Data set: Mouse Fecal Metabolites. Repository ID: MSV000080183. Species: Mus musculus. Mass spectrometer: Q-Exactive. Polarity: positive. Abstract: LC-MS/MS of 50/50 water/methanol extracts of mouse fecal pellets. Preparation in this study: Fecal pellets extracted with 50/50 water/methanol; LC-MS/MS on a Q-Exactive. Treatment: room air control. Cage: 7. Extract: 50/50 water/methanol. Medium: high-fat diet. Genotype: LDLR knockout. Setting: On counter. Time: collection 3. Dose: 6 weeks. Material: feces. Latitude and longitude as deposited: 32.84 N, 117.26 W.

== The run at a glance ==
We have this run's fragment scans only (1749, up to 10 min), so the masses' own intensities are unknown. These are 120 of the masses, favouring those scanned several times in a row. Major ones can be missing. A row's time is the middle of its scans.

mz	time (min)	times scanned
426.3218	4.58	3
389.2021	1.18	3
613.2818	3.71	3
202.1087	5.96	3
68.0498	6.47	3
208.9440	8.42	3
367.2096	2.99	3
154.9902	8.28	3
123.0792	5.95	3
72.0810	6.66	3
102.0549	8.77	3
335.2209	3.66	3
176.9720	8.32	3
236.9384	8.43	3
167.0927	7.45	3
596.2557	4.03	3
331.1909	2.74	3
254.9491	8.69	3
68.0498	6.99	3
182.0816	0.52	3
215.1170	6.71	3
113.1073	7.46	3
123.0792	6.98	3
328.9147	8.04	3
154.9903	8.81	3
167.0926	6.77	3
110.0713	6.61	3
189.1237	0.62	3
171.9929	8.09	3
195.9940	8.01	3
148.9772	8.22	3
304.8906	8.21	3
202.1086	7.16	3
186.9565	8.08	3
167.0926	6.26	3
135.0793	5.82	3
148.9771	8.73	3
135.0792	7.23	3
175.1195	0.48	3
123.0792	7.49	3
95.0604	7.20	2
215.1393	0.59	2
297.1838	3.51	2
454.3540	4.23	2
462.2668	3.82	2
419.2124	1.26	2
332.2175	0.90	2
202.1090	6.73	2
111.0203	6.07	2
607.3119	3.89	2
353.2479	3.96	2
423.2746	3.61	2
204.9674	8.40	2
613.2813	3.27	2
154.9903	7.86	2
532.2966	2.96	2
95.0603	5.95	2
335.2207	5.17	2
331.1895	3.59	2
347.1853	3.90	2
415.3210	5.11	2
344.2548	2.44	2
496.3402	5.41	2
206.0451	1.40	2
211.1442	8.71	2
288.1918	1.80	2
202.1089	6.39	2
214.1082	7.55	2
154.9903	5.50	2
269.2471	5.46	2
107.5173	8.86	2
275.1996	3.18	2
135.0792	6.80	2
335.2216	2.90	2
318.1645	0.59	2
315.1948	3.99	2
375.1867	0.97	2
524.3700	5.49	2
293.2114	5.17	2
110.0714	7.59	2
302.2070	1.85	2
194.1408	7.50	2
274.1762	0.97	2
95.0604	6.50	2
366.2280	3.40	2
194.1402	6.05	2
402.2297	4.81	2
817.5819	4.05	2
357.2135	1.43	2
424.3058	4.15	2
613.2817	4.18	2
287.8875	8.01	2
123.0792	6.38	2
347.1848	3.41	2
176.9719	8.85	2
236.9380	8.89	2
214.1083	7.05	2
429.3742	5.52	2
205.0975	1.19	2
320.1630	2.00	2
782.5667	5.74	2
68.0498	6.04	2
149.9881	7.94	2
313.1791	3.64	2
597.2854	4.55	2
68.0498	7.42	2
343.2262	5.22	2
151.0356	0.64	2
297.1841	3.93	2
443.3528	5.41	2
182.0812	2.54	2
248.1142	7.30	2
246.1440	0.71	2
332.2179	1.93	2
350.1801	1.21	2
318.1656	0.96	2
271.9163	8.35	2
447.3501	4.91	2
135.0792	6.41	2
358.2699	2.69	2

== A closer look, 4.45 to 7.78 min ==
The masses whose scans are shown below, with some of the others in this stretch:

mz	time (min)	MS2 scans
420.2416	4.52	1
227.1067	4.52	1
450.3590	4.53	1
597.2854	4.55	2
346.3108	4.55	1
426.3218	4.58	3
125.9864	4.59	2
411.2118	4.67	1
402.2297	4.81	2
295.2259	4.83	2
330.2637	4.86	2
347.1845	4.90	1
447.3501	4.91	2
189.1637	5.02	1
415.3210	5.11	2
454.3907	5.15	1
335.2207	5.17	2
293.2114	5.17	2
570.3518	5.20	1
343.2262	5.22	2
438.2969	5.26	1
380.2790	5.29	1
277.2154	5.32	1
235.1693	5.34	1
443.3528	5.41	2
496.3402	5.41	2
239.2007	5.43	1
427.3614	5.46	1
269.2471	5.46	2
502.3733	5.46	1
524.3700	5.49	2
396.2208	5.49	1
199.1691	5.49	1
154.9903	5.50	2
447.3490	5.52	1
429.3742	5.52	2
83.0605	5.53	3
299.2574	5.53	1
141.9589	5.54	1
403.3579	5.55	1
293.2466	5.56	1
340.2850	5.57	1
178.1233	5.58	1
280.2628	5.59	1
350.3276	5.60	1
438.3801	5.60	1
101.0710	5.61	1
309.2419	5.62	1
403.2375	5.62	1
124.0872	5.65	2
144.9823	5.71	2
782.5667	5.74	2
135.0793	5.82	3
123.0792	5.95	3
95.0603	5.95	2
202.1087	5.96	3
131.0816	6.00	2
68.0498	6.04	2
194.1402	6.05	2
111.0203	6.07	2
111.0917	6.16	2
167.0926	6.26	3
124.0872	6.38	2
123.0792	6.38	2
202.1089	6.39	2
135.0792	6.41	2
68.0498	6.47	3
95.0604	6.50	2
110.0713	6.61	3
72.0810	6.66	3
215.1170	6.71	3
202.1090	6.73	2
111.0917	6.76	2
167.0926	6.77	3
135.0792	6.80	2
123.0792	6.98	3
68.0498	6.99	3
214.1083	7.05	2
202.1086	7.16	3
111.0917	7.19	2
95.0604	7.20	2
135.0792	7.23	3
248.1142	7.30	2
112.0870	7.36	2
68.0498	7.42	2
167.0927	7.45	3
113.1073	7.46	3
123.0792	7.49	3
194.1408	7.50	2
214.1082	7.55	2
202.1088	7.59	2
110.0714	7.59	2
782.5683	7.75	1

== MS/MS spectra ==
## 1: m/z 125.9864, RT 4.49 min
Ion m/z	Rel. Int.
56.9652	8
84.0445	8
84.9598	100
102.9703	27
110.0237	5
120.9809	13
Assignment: Probably not a sample metabolite as such: calcium adduct ion, CaC3H4NO2+.

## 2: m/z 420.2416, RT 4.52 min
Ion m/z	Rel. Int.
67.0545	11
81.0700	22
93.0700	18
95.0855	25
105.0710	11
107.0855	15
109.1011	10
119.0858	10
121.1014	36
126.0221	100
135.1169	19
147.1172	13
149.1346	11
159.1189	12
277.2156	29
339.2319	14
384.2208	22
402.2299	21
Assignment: Ion C20H38NO6S+, likely [M+H]+ of C20H37NO6S; structure open.
Annotated peaks: m/z 67.0545 C5H7+; m/z 81.0700 C6H9+; m/z 93.0700 C7H9+; m/z 95.0855 C7H11+; m/z 105.0710 C8H9+; m/z 107.0855 C8H11+; m/z 109.1011 C8H13+; m/z 119.0858 C9H11+; m/z 121.1014 C9H13+; m/z 126.0221 C2H8NO3S+; m/z 135.1169 C10H15+; m/z 147.1172 C11H15+; m/z 277.2156 C18H29O2+; m/z 384.2208 C20H34NO4S+ loss of 2 H2O; m/z 402.2299 C20H36NO5S+ loss of H2O

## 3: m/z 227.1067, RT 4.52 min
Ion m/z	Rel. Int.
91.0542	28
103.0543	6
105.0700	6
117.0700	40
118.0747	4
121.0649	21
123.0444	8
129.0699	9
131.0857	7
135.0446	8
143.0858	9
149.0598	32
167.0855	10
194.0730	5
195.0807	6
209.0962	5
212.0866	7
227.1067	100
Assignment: [M+H]+ of C15H14O2; best candidate, uncertain: Pinosylvin methyl ether, COc1cc(O)cc(C=Cc2ccccc2)c1. Likely class: Stilbenes.
Possible structures for C15H14O2 [M+H]+ (probability): Pinosylvin methyl ether, COc1cc(O)cc(C=Cc2ccccc2)c1: 0.65; C=C1C(OC)=CC(=O)C1C=Cc1ccccc1: 0.04; 5-methoxy-2-[(E)-2-phenylethenyl]phenol, COc1ccc(C=Cc2ccccc2)c(O)c1: 0.03; not listed: 0.28
Annotated peaks: m/z 91.0542 C7H7+ loss of C8H8O2; m/z 103.0543 C8H7+ loss of C7H8O2; m/z 105.0700 C8H9+ loss of C7H6O2; m/z 117.0700 C9H9+ loss of C6H6O2; m/z 121.0649 C8H9O+ loss of C7H6O; m/z 123.0444 C7H7O2+ loss of C8H8; m/z 129.0699 C10H9+ loss of C5H6O2; m/z 131.0857 C10H11+ loss of C5H4O2; m/z 135.0446 C8H7O2+ loss of C7H8; m/z 143.0858 C11H11+ loss of C4H4O2; m/z 149.0598 C9H9O2+ loss of C6H6; m/z 167.0855 C13H11+ loss of C2H4O2; m/z 194.0730 C14H10O+•; m/z 195.0807 C14H11O+ loss of CH4O; m/z 209.0962 C15H13O+ loss of H2O; m/z 227.1067 precursor

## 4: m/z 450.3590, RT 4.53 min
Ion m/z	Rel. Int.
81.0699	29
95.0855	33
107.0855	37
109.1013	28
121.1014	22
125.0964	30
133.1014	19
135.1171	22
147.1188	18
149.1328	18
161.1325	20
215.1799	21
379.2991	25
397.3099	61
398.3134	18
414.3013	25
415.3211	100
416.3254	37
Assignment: Ion formula C27H48NO4+; adduct and structure open. Likely class: Steroids and steroid derivatives. A better scan would help confirm this.
Annotated peaks: m/z 81.0699 C6H9+; m/z 95.0855 C7H11+; m/z 107.0855 C8H11+; m/z 109.1013 C8H13+; m/z 121.1014 C9H13+; m/z 125.0964 C8H13O+; m/z 133.1014 C10H13+; m/z 135.1171 C10H15+; m/z 149.1328 C11H17+; m/z 161.1325 C12H17+; m/z 215.1799 C16H23+; m/z 379.2991 C27H39O+; m/z 397.3099 C27H41O2+ loss of 2 H2O + NH3; m/z 415.3211 C27H43O3+ loss of H2O + NH3

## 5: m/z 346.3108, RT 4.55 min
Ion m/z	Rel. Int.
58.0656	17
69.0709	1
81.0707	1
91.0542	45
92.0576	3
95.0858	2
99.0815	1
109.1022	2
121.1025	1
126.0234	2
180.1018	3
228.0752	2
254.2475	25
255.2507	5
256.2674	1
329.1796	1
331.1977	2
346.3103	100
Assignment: [M]+ of C23H40NO; a weak lead is CC(=O)CCCCCCCCCCCC[N+](C)(C)Cc1ccccc1 or something close to it. Likely class: Benzene and substituted derivatives.
Annotated peaks: m/z 58.0656 C3H8N+; m/z 91.0542 C7H7+; m/z 95.0858 C7H11+; m/z 254.2475 C16H32NO+ loss of C7H8; m/z 346.3103 precursor

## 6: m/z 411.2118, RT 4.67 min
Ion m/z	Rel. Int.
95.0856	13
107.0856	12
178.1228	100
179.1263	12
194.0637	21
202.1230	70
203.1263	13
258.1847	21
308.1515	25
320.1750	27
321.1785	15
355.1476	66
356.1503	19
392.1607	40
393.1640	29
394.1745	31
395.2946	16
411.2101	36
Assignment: Neutral losses: C4H8 to 355.1476. Small ions: 107.0856 C8H11+, 95.0856 C7H11+.

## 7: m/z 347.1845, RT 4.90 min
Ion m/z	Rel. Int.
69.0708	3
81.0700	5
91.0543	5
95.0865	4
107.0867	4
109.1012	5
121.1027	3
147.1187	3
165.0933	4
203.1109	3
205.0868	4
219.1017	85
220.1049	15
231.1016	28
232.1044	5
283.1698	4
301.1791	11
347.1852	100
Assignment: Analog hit: 1,4a-dimethyl-9-oxo-7-propan-2-yl-3,4,10,10a-tetrahydro-2H-phenanthrene-1-carboxylic acid | CC(C)c1ccc2c(c1)C(=O)CC1C(C)(C(=O)O)CCCC21C | [M+H]+ | delta +31.9898 | +O2. Ion C20H27O5+, neutral C20H26O5. The scaffold is a hypothesis.
Annotated peaks: m/z 107.0867 C8H11+; m/z 205.0868 C12H13O3+ loss of C8H14O2; m/z 219.1017 C13H15O3+ loss of C7H12O2; m/z 231.1016 C14H15O3+ loss of C6H12O2; m/z 283.1698 C19H23O2+ loss of CH2O2 + H2O; m/z 301.1791 C19H25O3+ loss of CH2O2; m/z 347.1852 precursor

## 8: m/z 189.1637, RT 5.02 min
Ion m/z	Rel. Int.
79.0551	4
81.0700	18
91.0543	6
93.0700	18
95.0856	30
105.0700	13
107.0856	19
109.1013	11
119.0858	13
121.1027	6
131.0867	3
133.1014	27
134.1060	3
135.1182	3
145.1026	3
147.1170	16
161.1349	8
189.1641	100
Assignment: Ion formula C14H21+; adduct and structure open.
Annotated peaks: m/z 79.0551 C6H7+ loss of C8H14; m/z 81.0700 C6H9+ loss of C8H12; m/z 91.0543 C7H7+ loss of C7H14; m/z 93.0700 C7H9+ loss of C7H12; m/z 95.0856 C7H11+ loss of C7H10; m/z 105.0700 C8H9+ loss of C6H12; m/z 107.0856 C8H11+ loss of C6H10; m/z 109.1013 C8H13+ loss of C6H8; m/z 119.0858 C9H11+ loss of C5H10; m/z 131.0867 C10H11+ loss of C4H10; m/z 133.1014 C10H13+ loss of C4H8; m/z 147.1170 C11H15+ loss of C3H6; m/z 189.1641 precursor

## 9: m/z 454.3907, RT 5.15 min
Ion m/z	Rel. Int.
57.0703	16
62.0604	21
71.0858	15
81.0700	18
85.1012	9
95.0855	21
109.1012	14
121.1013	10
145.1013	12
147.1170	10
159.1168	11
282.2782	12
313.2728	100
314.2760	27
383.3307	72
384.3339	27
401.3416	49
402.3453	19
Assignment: Ion formula C27H52NO4+; adduct and structure open.
Annotated peaks: m/z 57.0703 C4H9+; m/z 71.0858 C5H11+; m/z 81.0700 C6H9+; m/z 85.1012 C6H13+; m/z 95.0855 C7H11+; m/z 109.1012 C8H13+; m/z 121.1013 C9H13+; m/z 145.1013 C11H13+; m/z 147.1170 C11H15+; m/z 159.1168 C12H15+; m/z 282.2782 C18H36NO+ loss of C9H16O3; m/z 313.2728 C19H37O3+ loss of C8H15NO; m/z 383.3307 C27H43O+; m/z 401.3416 C27H45O2+ loss of 2 H2O + NH3

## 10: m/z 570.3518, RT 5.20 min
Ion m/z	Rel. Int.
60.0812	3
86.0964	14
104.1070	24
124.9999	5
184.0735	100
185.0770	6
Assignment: Ion formula C30H53NO7P+; adduct and structure open. Likely class: Glycerophospholipids.
Annotated peaks: m/z 86.0964 C5H12N+; m/z 104.1070 C5H14NO+; m/z 124.9999 C2H6O4P+; m/z 184.0735 C5H15NO4P+

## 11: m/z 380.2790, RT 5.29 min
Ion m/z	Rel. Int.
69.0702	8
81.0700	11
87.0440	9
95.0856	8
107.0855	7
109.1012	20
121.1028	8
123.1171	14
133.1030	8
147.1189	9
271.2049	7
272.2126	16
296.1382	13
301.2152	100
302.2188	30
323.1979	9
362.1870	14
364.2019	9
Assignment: Ion formula C22H38NO4+; adduct and structure open.
Annotated peaks: m/z 69.0702 C5H9+; m/z 81.0700 C6H9+; m/z 87.0440 C4H7O2+; m/z 95.0856 C7H11+; m/z 107.0855 C8H11+; m/z 109.1012 C8H13+; m/z 123.1171 C9H15+; m/z 271.2049 C19H27O+; m/z 272.2126 C19H28O+•; m/z 301.2152 C20H29O2+

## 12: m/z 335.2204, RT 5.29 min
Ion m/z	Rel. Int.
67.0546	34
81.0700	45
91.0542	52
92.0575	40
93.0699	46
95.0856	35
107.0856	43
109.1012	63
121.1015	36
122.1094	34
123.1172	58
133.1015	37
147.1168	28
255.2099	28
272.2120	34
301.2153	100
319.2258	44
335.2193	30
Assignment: Ion C20H31O4+, likely [M+H]+ of C20H30O4; structure open.
Possible structures for C20H30O4 [M+H]+ (probability): 9,13-Epidioxy-8(14)-abieten-18-oic acid, CC(C)C12C=C3CCC4C(C)(C(=O)O)CCCC4(C)C3(CC1)OO2: 0.06; CC(C)(OO)C1=CC2=CCC3C(C)(C(=O)O)CCCC3(C)C2CC1: 0.05; CC(C)C1=CC23CCC4C(C)(C(=O)O)CCCC4(C)C2CC1OO3: 0.04; not listed: 0.85
Annotated peaks: m/z 67.0546 C5H7+; m/z 81.0700 C6H9+; m/z 91.0542 C7H7+; m/z 93.0699 C7H9+; m/z 95.0856 C7H11+; m/z 107.0856 C8H11+; m/z 109.1012 C8H13+; m/z 121.1015 C9H13+; m/z 123.1172 C9H15+; m/z 133.1015 C10H13+; m/z 147.1168 C11H15+ loss of C9H16O4; m/z 255.2099 C19H27+ loss of CH4O4; m/z 272.2120 C19H28O+•; m/z 335.2193 precursor

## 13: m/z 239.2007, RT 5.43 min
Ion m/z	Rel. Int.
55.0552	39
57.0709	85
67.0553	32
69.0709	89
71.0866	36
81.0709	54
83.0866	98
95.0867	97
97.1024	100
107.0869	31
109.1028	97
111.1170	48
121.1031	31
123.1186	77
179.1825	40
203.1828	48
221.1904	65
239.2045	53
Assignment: Neutral losses: H2O to 221.1904. Small ions: 111.1170 C8H15+, 95.0867 C7H11+, 83.0866 C6H11+, 81.0709 C6H9+, 71.0866 C5H11+, 69.0709 C5H9+, 67.0553 C5H7+, 57.0709 C4H9+, 55.0552 C4H7+.

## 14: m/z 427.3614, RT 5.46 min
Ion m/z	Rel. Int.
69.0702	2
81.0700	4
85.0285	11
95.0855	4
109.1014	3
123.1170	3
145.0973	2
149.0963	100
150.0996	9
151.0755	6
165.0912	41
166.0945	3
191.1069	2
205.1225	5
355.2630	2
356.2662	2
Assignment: Tentative composition C25H48NO4+. The selected precursor is its M+1 isotope peak.

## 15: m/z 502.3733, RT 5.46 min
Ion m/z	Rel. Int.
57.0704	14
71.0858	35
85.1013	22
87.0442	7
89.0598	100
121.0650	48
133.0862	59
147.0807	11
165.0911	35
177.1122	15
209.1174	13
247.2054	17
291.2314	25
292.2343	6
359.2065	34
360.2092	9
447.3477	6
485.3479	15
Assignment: Ion C27H52NO7+, likely [M+NH4]+ of C27H48O7; structure open.
Possible structures for C27H48O7 [M+NH4]+ (probability): CCCCCCC(C)(C)c1ccc(OCCOCCOCCOCCOCCOCCO)cc1: 0.21; CCCCCCCCCc1ccc(OCCOCCOCCOCCOCCOCCO)cc1: 0.14; not listed: 0.65
Annotated peaks: m/z 57.0704 C4H9+; m/z 71.0858 C5H11+; m/z 85.1013 C6H13+; m/z 87.0442 C4H7O2+; m/z 121.0650 C8H9O+; m/z 147.0807 C10H11O+; m/z 165.0911 C10H13O2+; m/z 209.1174 C12H17O3+; m/z 247.2054 C17H27O+; m/z 359.2065 C18H31O7+ loss of C9H21N; m/z 485.3479 C27H49O7+ loss of NH3

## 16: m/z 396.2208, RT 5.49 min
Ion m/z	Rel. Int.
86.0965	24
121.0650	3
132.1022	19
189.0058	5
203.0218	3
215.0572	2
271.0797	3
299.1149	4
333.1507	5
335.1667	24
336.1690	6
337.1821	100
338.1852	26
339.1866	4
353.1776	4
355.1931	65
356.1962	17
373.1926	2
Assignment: Formula candidates: C21H34NO4S+, score 0.62. The first would be C21H33NO4S as [M+H]+. If C21H34NO4S+: peaks explained: 355.1931 C19H31O4S+, 353.1776 C19H29O4S+, 337.1821 C19H29O3S+, 335.1667 C19H27O3S+, 333.1507 C19H25O3S+, 132.1022 C6H14NO2+, 86.0965 C5H12N+.

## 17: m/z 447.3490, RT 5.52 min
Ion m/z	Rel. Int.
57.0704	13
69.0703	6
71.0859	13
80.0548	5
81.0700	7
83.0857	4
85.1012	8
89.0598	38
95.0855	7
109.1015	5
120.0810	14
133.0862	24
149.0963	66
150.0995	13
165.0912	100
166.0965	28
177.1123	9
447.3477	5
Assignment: Small ions: 120.0810 C8H10N+, 109.1015 C8H13+, 95.0855 C7H11+, 89.0598 C4H9O2+, 85.1012 C6H13+, 81.0700 C6H9+, 71.0859 C5H11+, 69.0703 C5H9+, 57.0704 C4H9+. Commonly read as 89.0598 (polyethylene glycol unit), though other structures fit.

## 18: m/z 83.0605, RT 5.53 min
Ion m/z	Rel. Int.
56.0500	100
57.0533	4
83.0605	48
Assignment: Ion C4H7N2+, likely [M+H]+ of C4H6N2; structure open.
Possible structures for C4H6N2 [M+H]+ (probability): Fomepizole, Cc1cn[nH]c1: 0.15; 4-methylimidazole, Cc1cnc[nH]1: 0.08; 1-Methylimidazole, Cn1ccnc1: 0.08; 2-Methylimidazole, Cc1ncc[nH]1: 0.04; not listed: 0.65
Annotated peaks: m/z 56.0500 C3H6N+ loss of HCN; m/z 83.0605 precursor

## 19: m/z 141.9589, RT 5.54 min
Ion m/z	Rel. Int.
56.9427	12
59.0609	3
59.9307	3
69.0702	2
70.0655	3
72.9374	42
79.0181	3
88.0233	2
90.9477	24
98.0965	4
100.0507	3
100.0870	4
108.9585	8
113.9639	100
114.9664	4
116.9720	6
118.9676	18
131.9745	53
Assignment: Likely inorganic or metal-containing ion.

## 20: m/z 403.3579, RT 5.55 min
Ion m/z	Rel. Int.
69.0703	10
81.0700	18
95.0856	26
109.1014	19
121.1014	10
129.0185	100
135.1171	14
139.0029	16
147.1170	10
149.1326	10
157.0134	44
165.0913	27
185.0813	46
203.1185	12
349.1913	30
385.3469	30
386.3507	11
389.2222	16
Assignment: Neutral losses: H2O to 385.3469. Small ions: 149.1326 C11H17+, 147.1170 C11H15+, 135.1171 C10H15+, 121.1014 C9H13+, 109.1014 C8H13+, 95.0856 C7H11+, 81.0700 C6H9+, 69.0703 C5H9+.

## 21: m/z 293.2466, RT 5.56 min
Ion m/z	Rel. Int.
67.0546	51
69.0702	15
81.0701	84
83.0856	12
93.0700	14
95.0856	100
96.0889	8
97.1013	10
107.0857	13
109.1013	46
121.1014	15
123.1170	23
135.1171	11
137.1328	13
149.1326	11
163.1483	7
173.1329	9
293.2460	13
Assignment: Tentatively the lipid FA 18:3 methyl ester (C19H32O2, [M+H]+).
Annotated peaks: m/z 67.0546 C5H7+; m/z 69.0702 C5H9+; m/z 81.0701 C6H9+; m/z 83.0856 C6H11+; m/z 93.0700 C7H9+; m/z 95.0856 C7H11+ loss of C12H22O2; m/z 97.1013 C7H13+ loss of C12H20O2; m/z 107.0857 C8H11+ loss of C11H22O2; m/z 109.1013 C8H13+ loss of C11H20O2; m/z 121.1014 C9H13+ loss of C10H20O2; m/z 123.1170 C9H15+ loss of C10H18O2; m/z 135.1171 C10H15+ loss of C9H18O2; m/z 137.1328 C10H17+ loss of C9H16O2; m/z 149.1326 C11H17+ loss of C8H16O2; m/z 163.1483 C12H19+ loss of C7H14O2; m/z 293.2460 precursor

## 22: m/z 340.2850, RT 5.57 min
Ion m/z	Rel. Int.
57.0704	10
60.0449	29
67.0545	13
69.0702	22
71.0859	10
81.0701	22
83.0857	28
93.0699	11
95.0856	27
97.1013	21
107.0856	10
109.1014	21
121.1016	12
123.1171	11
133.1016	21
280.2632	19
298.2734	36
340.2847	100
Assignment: Ion C20H38NO3+, likely [M+H]+ of C20H37NO3; structure open.
Annotated peaks: m/z 57.0704 C4H9+; m/z 60.0449 C2H6NO+; m/z 67.0545 C5H7+; m/z 69.0702 C5H9+; m/z 71.0859 C5H11+; m/z 81.0701 C6H9+; m/z 83.0857 C6H11+; m/z 93.0699 C7H9+; m/z 95.0856 C7H11+; m/z 97.1013 C7H13+; m/z 107.0856 C8H11+; m/z 109.1014 C8H13+; m/z 121.1016 C9H13+; m/z 123.1171 C9H15+; m/z 133.1016 C10H13+; m/z 280.2632 C18H34NO+ loss of C2H4O2; m/z 298.2734 C18H36NO2+ loss of C2H2O; m/z 340.2847 precursor

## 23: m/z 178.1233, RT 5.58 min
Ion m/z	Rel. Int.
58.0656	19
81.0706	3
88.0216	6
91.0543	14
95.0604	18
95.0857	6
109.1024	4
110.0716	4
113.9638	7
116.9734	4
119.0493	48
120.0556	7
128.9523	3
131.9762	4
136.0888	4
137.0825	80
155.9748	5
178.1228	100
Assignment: Ion C11H16NO+, likely [M]+ of C11H16NO; structure open.
Possible structures for C11H16NO [M]+ (probability): (2-formylphenyl)methyl-trimethylazanium, C[N+](C)(C)Cc1ccccc1C=O: 0.34; trimethyl(phenacyl)azanium, C[N+](C)(C)CC(=O)c1ccccc1: 0.18; (3-formylphenyl)methyl-trimethylazanium, C[N+](C)(C)Cc1cccc(C=O)c1: 0.16; (4-formylphenyl)methyl-trimethylazanium, C[N+](C)(C)Cc1ccc(C=O)cc1: 0.05; not listed: 0.27
Annotated peaks: m/z 58.0656 C3H8N+ loss of C8H8O; m/z 81.0706 C6H9+ loss of C5H7NO; m/z 91.0543 C7H7+ loss of C4H9NO; m/z 95.0857 C7H11+ loss of C4H5NO; m/z 109.1024 C8H13+ loss of C3H3NO; m/z 119.0493 C8H7O+ loss of C3H9N; m/z 137.0825 C8H11NO+•; m/z 178.1228 precursor

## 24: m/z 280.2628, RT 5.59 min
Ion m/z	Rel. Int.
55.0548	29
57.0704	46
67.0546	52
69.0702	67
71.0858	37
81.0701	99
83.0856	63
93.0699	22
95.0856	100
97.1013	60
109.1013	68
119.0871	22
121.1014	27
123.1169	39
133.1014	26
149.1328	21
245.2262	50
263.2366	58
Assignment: Tentatively the lipid FA 18:2 amide (C18H33NO, [M+H]+).
Annotated peaks: m/z 55.0548 C4H7+; m/z 57.0704 C4H9+; m/z 67.0546 C5H7+; m/z 69.0702 C5H9+; m/z 71.0858 C5H11+; m/z 81.0701 C6H9+ loss of C12H25NO; m/z 83.0856 C6H11+ loss of C12H23NO; m/z 93.0699 C7H9+ loss of C11H25NO; m/z 95.0856 C7H11+ loss of C11H23NO; m/z 97.1013 C7H13+ loss of C11H21NO; m/z 109.1013 C8H13+ loss of C10H21NO; m/z 121.1014 C9H13+ loss of C9H21NO; m/z 123.1169 C9H15+ loss of C9H19NO; m/z 133.1014 C10H13+; m/z 149.1328 C11H17+ loss of C7H17NO; m/z 245.2262 C18H29+ loss of H2O + NH3; m/z 263.2366 C18H31O+ loss of NH3

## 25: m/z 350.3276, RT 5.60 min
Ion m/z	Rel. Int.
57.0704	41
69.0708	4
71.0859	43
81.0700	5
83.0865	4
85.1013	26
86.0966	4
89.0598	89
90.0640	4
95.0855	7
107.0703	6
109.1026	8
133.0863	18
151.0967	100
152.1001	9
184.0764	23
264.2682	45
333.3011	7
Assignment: Ion formula C19H44NO4+; adduct and structure open.
Annotated peaks: m/z 57.0704 C4H9+; m/z 71.0859 C5H11+; m/z 81.0700 C6H9+; m/z 85.1013 C6H13+; m/z 95.0855 C7H11+; m/z 107.0703 C4H11O3+; m/z 151.0967 C6H15O4+ loss of C13H29N; m/z 264.2682 C18H34N+; m/z 333.3011 C19H41O4+ loss of NH3

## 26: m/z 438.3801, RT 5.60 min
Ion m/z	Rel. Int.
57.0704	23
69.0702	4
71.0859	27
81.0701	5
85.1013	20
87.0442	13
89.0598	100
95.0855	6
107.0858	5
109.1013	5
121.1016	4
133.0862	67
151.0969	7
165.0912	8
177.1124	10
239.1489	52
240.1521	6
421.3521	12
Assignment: Ion C23H52NO6+, likely [M+NH4]+ of C23H48O6; structure open.
Annotated peaks: m/z 57.0704 C4H9+; m/z 69.0702 C5H9+; m/z 71.0859 C5H11+; m/z 81.0701 C6H9+; m/z 85.1013 C6H13+; m/z 87.0442 C4H7O2+; m/z 95.0855 C7H11+; m/z 107.0858 C8H11+; m/z 109.1013 C8H13+; m/z 121.1016 C9H13+; m/z 151.0969 C6H15O4+; m/z 165.0912 C10H13O2+; m/z 239.1489 C10H23O6+ loss of C13H29N; m/z 421.3521 C23H49O6+ loss of NH3

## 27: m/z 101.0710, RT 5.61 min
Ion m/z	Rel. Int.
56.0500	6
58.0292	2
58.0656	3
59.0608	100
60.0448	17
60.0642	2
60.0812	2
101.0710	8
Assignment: Ion C4H9N2O+, likely [M+H]+ of C4H8N2O; structure open.
Annotated peaks: m/z 56.0500 C3H6N+ loss of CH3NO; m/z 59.0608 C2H7N2+ loss of C2H2O; m/z 60.0448 C2H6NO+ loss of C2H3N; m/z 101.0710 precursor

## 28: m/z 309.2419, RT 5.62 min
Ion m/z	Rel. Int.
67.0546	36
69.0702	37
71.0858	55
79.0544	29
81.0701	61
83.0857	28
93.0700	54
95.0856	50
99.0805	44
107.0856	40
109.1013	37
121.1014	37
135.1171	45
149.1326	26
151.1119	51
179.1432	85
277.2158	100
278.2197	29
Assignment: Tentatively the lipid FA 18:3;O methyl ester (C19H32O3, [M+H]+).
Annotated peaks: m/z 67.0546 C5H7+; m/z 69.0702 C5H9+; m/z 71.0858 C5H11+; m/z 79.0544 C6H7+; m/z 81.0701 C6H9+; m/z 83.0857 C6H11+; m/z 93.0700 C7H9+; m/z 95.0856 C7H11+; m/z 99.0805 C6H11O+; m/z 107.0856 C8H11+; m/z 109.1013 C8H13+; m/z 121.1014 C9H13+ loss of C10H20O3; m/z 135.1171 C10H15+ loss of C9H18O3; m/z 149.1326 C11H17+ loss of C8H16O3; m/z 151.1119 C10H15O+ loss of C9H18O2; m/z 179.1432 C12H19O+ loss of C7H14O2; m/z 277.2158 C18H29O2+ loss of CH4O

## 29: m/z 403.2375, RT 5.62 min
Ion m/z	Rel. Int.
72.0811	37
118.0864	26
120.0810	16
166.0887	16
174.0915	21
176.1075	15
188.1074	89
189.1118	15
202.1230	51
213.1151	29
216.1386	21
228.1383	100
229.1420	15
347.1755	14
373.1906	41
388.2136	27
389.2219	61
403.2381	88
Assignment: The ion at 202.1230 would be the monomer if this is a proton-bound dimer. Neutral losses: C4H8 to 347.1755. Small ions: 120.0810 C8H10N+, 118.0864 C5H12NO2+, 72.0811 C4H10N+. Commonly read as 120.0810 (phenylalanine immonium), though other structures fit.

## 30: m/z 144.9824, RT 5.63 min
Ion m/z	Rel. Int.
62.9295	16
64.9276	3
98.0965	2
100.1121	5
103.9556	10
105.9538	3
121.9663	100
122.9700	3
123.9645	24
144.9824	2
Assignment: Likely inorganic or metal-containing ion.

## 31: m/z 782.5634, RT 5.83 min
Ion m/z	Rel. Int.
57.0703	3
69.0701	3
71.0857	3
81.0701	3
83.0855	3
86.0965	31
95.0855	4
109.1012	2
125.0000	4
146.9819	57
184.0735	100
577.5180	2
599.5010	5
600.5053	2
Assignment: Ion formula C42H82NNaO8P+; adduct and structure open.
Annotated peaks: m/z 86.0965 C5H12N+; m/z 95.0855 C7H11+; m/z 146.9819 C2H5NaO4P+

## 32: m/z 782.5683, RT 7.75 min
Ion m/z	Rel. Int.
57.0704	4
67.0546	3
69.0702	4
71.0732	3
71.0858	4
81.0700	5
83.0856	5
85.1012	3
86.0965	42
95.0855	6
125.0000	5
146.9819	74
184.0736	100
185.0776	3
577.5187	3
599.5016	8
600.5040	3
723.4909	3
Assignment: Ion formula C42H82NNaO8P+; adduct and structure open. Likely class: Glycerophospholipids.
Annotated peaks: m/z 57.0704 C4H9+; m/z 69.0702 C5H9+; m/z 71.0858 C5H11+; m/z 81.0700 C6H9+; m/z 83.0856 C6H11+; m/z 86.0965 C5H12N+; m/z 95.0855 C7H11+; m/z 146.9819 C2H5NaO4P+

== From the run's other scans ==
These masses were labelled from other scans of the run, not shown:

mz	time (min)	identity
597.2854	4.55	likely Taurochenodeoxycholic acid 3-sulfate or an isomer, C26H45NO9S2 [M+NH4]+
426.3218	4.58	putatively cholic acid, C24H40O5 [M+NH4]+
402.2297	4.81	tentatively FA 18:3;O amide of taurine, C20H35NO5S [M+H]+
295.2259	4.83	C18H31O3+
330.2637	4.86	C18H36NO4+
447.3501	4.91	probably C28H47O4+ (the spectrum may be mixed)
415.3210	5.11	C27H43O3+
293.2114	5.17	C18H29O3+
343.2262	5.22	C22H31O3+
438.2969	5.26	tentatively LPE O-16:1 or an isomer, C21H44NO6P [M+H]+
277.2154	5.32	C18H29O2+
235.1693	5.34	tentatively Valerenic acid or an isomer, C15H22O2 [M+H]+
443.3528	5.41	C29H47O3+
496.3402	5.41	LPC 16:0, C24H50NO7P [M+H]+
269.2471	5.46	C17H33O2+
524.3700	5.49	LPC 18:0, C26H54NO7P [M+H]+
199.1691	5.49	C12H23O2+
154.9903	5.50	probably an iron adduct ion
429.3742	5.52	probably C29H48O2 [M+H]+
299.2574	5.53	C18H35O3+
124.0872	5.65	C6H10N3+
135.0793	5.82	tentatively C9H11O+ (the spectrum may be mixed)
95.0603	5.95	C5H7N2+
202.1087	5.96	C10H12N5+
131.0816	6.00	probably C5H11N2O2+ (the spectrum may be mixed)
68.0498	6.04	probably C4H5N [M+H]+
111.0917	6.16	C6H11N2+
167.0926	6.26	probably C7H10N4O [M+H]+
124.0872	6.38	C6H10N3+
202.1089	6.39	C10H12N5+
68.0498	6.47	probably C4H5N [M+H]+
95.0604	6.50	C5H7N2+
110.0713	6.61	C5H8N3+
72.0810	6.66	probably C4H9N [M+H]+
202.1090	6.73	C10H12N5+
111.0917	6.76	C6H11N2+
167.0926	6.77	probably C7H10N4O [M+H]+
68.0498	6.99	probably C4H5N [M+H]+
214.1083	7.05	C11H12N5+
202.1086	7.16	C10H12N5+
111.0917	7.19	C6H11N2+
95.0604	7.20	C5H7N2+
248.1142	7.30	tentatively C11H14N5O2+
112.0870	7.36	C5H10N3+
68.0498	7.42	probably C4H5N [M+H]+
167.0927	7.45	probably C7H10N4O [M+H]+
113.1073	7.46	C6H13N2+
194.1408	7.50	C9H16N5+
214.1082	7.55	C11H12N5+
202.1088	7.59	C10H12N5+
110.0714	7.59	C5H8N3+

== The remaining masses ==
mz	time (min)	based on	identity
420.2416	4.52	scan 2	probably C20H37NO6S [M+H]+
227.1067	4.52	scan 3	tentatively Pinosylvin methyl ether, C15H14O2 [M+H]+
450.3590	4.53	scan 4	probably C27H48NO4+
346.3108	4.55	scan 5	tentatively CC(=O)CCCCCCCCCCCC[N+](C)(C)Cc1ccccc1 or an isomer, C23H40NO [M]+, usually a lab contaminant
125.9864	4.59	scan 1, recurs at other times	probably a calcium adduct ion (perhaps background, or a peak's tail)
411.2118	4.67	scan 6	unknown
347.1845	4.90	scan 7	probably C20H26O5 [M+H]+
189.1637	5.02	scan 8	C14H21+
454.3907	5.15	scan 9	C27H52NO4+
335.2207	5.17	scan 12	probably C20H30O4 [M+H]+
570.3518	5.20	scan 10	C30H53NO7P+
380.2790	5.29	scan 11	C22H38NO4+
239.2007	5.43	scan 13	unknown
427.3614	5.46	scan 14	perhaps an isotope peak of C25H48NO4+
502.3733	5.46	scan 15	probably C27H48O7 [M+NH4]+
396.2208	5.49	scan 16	unknown
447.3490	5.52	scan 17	unknown
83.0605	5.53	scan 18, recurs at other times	probably C4H6N2 [M+H]+ (perhaps background, or a peak's tail)
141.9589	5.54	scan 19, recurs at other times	probably an inorganic or metal-containing ion (perhaps background, or a peak's tail)
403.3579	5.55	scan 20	unknown
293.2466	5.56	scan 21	tentatively FA 18:3 methyl ester, C19H32O2 [M+H]+
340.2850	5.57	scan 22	probably C20H37NO3 [M+H]+
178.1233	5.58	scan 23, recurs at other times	probably C11H16NO [M]+ (perhaps background, or a peak's tail)
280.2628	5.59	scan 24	tentatively FA 18:2 amide, C18H33NO [M+H]+
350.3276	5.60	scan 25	C19H44NO4+
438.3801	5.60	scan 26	probably C23H48O6 [M+NH4]+
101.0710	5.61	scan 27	probably C4H8N2O [M+H]+
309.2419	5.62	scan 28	tentatively FA 18:3;O methyl ester, C19H32O3 [M+H]+
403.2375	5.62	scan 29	unknown
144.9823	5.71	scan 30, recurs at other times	probably an inorganic or metal-containing ion (perhaps background, or a peak's tail)
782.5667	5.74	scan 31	C42H82NNaO8P+
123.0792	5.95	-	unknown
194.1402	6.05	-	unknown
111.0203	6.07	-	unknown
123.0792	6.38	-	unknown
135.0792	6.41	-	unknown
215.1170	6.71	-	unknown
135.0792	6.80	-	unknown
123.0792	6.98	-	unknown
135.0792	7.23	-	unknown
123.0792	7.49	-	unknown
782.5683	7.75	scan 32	C42H82NNaO8P+